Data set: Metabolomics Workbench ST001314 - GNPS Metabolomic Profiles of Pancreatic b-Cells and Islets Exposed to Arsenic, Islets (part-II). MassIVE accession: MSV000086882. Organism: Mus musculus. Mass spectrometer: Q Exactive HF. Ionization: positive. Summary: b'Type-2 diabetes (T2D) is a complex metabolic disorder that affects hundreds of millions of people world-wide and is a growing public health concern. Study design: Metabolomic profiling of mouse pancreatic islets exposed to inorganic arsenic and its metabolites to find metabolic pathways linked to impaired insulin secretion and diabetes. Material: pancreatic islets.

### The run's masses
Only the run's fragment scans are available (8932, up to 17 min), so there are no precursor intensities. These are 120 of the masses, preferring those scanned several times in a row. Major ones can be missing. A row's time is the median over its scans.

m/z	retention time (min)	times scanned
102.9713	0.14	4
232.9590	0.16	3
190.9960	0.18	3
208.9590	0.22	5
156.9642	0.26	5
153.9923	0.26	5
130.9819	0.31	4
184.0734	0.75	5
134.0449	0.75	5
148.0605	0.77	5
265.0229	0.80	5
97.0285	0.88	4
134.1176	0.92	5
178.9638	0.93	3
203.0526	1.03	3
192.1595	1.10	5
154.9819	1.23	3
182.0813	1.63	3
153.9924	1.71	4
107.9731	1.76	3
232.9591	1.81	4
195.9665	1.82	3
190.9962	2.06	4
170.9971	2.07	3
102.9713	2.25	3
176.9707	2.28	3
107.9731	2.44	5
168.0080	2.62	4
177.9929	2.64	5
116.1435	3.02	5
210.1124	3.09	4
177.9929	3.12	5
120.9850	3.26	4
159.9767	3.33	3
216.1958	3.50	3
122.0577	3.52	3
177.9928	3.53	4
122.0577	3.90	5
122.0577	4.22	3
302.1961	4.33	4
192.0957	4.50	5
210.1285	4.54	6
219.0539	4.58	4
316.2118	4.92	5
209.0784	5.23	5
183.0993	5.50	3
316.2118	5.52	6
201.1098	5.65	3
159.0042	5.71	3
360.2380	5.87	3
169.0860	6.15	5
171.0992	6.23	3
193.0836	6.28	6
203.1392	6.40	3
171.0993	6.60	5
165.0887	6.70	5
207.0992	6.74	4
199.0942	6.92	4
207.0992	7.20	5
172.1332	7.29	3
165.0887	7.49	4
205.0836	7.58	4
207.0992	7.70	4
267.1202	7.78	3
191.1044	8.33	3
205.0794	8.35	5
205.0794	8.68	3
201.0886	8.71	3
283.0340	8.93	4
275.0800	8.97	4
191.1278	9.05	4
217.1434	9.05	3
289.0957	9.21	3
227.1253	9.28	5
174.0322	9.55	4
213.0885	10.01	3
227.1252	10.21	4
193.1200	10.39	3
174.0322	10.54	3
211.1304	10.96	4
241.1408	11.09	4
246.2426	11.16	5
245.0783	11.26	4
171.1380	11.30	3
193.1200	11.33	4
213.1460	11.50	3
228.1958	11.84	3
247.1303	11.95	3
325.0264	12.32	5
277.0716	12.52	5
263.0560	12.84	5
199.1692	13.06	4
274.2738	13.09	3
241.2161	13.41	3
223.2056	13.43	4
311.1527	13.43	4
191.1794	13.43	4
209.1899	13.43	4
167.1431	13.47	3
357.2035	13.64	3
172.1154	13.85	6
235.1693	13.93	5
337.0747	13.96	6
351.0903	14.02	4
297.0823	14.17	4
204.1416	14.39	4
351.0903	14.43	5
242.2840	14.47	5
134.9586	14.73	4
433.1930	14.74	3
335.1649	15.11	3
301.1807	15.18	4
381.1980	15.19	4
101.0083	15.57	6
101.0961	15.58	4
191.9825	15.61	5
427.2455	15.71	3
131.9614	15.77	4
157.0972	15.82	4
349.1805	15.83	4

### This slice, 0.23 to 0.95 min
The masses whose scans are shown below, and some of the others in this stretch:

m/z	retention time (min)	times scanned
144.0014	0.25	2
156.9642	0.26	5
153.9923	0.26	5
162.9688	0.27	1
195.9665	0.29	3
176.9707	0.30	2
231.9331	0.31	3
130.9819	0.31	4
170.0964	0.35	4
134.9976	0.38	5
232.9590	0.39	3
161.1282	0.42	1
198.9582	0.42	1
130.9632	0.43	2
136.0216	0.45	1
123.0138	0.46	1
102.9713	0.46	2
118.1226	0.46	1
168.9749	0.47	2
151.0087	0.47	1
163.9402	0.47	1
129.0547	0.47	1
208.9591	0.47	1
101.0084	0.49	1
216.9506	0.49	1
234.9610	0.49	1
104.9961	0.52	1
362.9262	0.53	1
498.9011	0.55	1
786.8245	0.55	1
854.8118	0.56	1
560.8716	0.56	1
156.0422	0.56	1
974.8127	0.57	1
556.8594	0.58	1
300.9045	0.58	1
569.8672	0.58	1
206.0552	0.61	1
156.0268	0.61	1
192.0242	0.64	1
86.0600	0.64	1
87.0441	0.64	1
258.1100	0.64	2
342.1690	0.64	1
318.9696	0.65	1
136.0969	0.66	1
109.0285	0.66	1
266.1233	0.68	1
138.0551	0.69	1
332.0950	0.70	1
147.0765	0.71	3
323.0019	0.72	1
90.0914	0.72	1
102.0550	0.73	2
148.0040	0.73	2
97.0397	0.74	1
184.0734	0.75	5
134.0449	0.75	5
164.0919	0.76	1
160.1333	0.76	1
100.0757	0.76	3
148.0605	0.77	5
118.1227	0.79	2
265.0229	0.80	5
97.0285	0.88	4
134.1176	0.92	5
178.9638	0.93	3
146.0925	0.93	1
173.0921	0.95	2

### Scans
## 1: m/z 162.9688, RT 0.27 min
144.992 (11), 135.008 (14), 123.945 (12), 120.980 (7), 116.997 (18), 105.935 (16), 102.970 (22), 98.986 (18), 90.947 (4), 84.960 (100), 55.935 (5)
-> Likely inorganic or metal-containing ion.

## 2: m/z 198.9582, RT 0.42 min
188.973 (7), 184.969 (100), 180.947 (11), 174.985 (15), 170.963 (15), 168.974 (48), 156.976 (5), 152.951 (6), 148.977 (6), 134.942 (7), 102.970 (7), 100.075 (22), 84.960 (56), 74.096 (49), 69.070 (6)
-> Likely inorganic or metal-containing ion.

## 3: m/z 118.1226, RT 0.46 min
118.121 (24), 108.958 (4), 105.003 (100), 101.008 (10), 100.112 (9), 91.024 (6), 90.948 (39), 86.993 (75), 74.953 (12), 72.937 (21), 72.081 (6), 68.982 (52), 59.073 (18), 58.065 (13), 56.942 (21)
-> Composition C6H16NO+; not identified further. This ion alone may not settle the call.

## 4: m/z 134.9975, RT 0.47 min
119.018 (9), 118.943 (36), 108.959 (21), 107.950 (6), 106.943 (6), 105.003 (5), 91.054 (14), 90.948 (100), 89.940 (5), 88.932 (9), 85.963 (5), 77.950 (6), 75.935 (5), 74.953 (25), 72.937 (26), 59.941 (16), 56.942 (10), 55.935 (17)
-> Likely inorganic or metal-containing ion.

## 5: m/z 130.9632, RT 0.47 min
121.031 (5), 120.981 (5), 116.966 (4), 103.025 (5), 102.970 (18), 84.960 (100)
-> Likely inorganic or metal-containing ion.

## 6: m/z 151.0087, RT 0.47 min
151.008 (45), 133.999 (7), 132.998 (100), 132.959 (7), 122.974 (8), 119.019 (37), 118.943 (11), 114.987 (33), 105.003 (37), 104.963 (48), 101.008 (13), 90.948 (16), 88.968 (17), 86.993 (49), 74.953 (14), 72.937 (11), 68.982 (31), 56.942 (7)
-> Likely magnesium adduct ion: MgC2H7O6+.

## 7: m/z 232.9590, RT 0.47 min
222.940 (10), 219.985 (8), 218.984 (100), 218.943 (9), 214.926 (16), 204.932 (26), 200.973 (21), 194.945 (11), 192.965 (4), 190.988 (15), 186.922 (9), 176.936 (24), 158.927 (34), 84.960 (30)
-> Likely inorganic or metal-containing ion.

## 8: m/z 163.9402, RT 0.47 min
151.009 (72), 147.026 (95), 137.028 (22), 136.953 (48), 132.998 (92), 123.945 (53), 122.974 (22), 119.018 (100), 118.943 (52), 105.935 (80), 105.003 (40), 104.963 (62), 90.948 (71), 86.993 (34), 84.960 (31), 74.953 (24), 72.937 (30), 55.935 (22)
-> Likely inorganic or metal-containing ion.

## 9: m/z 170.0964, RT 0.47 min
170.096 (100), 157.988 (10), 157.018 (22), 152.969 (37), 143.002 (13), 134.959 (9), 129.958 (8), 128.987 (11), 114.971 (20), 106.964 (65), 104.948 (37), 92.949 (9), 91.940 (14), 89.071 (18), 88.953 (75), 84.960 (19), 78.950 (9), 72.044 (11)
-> Best ion formula, uncertain: C12H12N+. Much of the strong signal is not assigned to this ion.

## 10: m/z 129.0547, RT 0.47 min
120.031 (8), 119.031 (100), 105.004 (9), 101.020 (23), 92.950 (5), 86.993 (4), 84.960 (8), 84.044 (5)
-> Best ion formula, uncertain: C6H9O3+. The call may need more than this one scan. Much of the strong signal is not assigned to this ion.

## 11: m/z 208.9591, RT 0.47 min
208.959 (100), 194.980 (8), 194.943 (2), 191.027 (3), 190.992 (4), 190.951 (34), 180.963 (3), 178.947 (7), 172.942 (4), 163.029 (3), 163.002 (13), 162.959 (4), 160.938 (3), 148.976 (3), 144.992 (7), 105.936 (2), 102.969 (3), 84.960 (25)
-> Likely inorganic or metal-containing ion.

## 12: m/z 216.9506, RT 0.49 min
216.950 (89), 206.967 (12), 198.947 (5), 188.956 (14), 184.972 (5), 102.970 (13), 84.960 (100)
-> Likely inorganic or metal-containing ion.

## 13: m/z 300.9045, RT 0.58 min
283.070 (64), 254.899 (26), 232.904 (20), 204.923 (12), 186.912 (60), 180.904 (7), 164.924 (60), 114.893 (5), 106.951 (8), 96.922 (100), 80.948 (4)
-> Likely inorganic or metal-containing ion.

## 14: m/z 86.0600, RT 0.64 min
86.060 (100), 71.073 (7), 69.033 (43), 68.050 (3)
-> Composition C4H8NO+; not identified further.
Peak assignments:
- m/z 68.050 C4H6N+ (loss of H2O)
- m/z 69.033 C4H5O+ (loss of NH3)
- m/z 86.060 precursor

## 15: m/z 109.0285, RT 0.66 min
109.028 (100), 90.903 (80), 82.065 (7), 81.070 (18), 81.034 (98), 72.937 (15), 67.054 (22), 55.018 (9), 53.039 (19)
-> Composition C6H5O2+; not identified further.

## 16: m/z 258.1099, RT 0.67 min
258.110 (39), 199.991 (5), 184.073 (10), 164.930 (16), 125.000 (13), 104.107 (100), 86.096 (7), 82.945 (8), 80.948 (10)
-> Composition C8H21NO6P+; not identified further.
Peak assignments:
- m/z 86.096 C5H12N+ (loss of C3H9O6P)
- m/z 104.107 C5H14NO+ (loss of C3H7O5P)
- m/z 125.000 C2H6O4P+ (loss of C6H15NO2)
- m/z 184.073 C5H15NO4P+ (loss of C3H6O2)
- m/z 258.110 precursor

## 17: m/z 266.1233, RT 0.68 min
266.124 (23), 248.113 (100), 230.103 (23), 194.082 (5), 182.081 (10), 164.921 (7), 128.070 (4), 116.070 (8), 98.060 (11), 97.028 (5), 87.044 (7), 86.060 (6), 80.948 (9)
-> Ion C10H20NO7+, likely [M+H]+ of C10H19NO7; structure open.
Chance of each structure for C10H19NO7 [M+H]+:
- 1-[(3-carboxypropyl)amino]-1-deoxy-fructofuranose, O=C(O)CCCNCC1(O)OC(CO)C(O)C1O (30%)
- O=C(O)CCCNCC1(O)OCC(O)C(O)C1O (9%)
- O=C(O)CCCNC1C(O)OC(CO)C(O)C1O (6%)
- O=C(O)CCCNCC(=O)C(O)C(O)C(O)CO (4%)
- O=C(O)CCCNCC1OC(O)(CO)C(O)C1O (3%)
- other (48%)
Peak assignments:
- m/z 86.060 C4H8NO+ (loss of C6H12O6)
- m/z 87.044 C4H7O2+ (loss of C6H13NO5)
- m/z 97.028 C5H5O2+
- m/z 98.060 C5H8NO+ (loss of C5H12O6)
- m/z 116.070 C5H10NO2+ (loss of C5H10O5)
- m/z 128.070 C6H10NO2+ (loss of C4H10O5)
- m/z 182.081 C9H12NO3+
- m/z 194.082 C10H12NO3+
- m/z 230.103 C10H16NO5+ (loss of 2 H2O)
- m/z 248.113 C10H18NO6+ (loss of H2O)
- m/z 266.124 precursor

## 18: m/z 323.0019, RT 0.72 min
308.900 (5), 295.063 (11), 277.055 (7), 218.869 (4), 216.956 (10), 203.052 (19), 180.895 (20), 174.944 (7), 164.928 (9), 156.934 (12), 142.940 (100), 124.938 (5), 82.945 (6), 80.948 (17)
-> Likely inorganic or metal-containing ion.

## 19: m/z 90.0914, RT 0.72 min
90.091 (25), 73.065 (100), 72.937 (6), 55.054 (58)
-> Composition C4H12NO+; not identified further.
Chance of each structure for C4H11NO [M+H]+:
- 4-Amino-1-butanol, NCCCCO (12%)
- other (88%)
Peak assignments:
- m/z 55.054 C4H7+ (loss of H2O + NH3)
- m/z 73.065 C4H9O+ (loss of NH3)
- m/z 90.091 precursor

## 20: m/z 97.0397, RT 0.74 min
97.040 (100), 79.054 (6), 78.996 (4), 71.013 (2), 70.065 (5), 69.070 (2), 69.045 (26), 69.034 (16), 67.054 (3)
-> Ion C4H5N2O+, likely [M+H]+ of C4H4N2O; structure open.

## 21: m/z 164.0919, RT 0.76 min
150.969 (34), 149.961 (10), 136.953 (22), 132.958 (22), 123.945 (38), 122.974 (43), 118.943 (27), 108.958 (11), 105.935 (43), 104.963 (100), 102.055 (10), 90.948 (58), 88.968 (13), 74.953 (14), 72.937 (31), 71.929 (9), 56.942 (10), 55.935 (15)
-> Likely inorganic or metal-containing ion.

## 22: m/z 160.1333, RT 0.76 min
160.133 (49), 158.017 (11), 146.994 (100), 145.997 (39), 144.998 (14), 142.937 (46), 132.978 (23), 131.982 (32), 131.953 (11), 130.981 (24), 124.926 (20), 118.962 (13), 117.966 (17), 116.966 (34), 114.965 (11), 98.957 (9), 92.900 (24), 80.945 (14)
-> Best ion formula, uncertain: C8H18NO2+. Much of the strong signal is not assigned to this ion.

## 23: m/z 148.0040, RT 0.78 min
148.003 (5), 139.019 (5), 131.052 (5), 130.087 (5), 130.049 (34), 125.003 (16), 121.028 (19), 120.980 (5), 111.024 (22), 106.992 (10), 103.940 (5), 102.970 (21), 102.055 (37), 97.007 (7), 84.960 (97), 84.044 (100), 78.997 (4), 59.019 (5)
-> Best ion formula, uncertain: C2H7NNaO3S+. This ion alone may not settle the call.

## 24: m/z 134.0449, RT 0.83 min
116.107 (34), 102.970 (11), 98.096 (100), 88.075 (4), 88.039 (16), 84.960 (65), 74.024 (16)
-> Composition C4H8NO4+; not identified further. Much of the strong signal is not assigned to this ion.

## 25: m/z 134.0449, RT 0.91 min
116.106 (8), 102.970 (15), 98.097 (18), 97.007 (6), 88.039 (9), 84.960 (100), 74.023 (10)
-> Composition C4H8NO4+; not identified further. Much of the strong signal is not assigned to this ion.

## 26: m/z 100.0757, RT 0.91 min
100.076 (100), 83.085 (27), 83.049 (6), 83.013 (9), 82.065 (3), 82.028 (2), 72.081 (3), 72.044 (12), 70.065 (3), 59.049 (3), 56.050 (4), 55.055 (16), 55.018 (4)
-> Composition C5H10NO+; not identified further.
Peak assignments:
- m/z 55.018 C3H3O+ (loss of C2H7N)
- m/z 55.055 C4H7+ (loss of CH3NO)
- m/z 56.050 C3H6N+ (loss of C2H4O)
- m/z 59.049 C3H7O+ (loss of C2H3N)
- m/z 70.065 C4H8N+ (loss of CH2O)
- m/z 72.044 C3H6NO+ (loss of C2H4)
- m/z 72.081 C4H10N+ (loss of CO)
- m/z 82.065 C5H8N+ (loss of H2O)
- m/z 83.049 C5H7O+ (loss of NH3)
- m/z 100.076 precursor

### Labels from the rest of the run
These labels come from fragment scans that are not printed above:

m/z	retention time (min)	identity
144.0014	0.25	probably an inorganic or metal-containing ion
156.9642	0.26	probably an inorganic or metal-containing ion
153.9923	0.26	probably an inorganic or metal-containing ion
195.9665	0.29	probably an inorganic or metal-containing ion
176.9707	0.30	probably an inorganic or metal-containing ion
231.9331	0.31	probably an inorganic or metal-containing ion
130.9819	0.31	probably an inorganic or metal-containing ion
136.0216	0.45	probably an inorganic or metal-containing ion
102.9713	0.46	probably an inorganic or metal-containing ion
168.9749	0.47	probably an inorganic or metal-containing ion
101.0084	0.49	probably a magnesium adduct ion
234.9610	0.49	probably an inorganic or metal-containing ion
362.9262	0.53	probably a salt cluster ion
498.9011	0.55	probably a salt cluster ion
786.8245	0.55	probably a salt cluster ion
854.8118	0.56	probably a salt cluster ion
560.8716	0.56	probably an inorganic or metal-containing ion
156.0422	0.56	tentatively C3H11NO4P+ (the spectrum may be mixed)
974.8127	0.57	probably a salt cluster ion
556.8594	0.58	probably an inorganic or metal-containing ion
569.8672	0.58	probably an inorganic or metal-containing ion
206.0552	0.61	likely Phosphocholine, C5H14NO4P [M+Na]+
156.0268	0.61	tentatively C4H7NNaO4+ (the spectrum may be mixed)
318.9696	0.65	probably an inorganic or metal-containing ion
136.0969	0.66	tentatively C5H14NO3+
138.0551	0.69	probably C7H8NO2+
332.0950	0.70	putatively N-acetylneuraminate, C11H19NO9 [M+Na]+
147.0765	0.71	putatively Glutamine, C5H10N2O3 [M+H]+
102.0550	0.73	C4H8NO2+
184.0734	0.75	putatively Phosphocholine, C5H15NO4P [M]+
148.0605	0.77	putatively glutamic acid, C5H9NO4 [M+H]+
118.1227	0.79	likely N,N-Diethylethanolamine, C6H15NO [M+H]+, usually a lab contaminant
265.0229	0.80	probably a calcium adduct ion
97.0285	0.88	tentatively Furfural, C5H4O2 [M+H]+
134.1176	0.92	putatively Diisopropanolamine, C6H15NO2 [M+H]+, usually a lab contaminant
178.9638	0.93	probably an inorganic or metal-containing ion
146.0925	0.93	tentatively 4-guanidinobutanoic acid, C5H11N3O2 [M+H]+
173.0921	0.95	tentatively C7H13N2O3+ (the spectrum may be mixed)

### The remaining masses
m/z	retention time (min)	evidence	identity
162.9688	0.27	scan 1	probably an inorganic or metal-containing ion
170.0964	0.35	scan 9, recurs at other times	tentatively C12H12N+ (the spectrum may be mixed) (perhaps background, or a peak's tail)
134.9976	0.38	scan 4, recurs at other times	probably an inorganic or metal-containing ion (perhaps background, or a peak's tail)
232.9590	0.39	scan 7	probably an inorganic or metal-containing ion
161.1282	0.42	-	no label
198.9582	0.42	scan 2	probably an inorganic or metal-containing ion
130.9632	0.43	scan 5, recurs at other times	probably an inorganic or metal-containing ion (perhaps background, or a peak's tail)
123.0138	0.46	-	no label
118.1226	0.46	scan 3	probably C6H16NO+
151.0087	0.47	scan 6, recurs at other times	probably a magnesium adduct ion (perhaps background, or a peak's tail)
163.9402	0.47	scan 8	probably an inorganic or metal-containing ion
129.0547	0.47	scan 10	tentatively C6H9O3+ (the spectrum may be mixed)
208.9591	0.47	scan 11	probably an inorganic or metal-containing ion
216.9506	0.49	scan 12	probably an inorganic or metal-containing ion
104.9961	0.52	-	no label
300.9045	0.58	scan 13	probably an inorganic or metal-containing ion
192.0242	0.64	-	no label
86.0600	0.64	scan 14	C4H8NO+
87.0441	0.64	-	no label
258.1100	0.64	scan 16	C8H21NO6P+
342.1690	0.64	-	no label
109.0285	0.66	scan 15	probably C6H5O2+
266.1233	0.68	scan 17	probably C10H19NO7 [M+H]+
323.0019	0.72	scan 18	probably an inorganic or metal-containing ion
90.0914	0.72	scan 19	C4H12NO+
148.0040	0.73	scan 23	tentatively C2H7NNaO3S+
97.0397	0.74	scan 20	probably C4H4N2O [M+H]+
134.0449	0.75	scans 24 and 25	probably C4H8NO4+ (the spectrum may be mixed)
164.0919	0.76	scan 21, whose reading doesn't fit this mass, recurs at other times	no label (perhaps background, or a peak's tail)
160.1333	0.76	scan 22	tentatively C8H18NO2+ (the spectrum may be mixed)
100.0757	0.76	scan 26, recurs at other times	C5H10NO+ (perhaps background, or a peak's tail)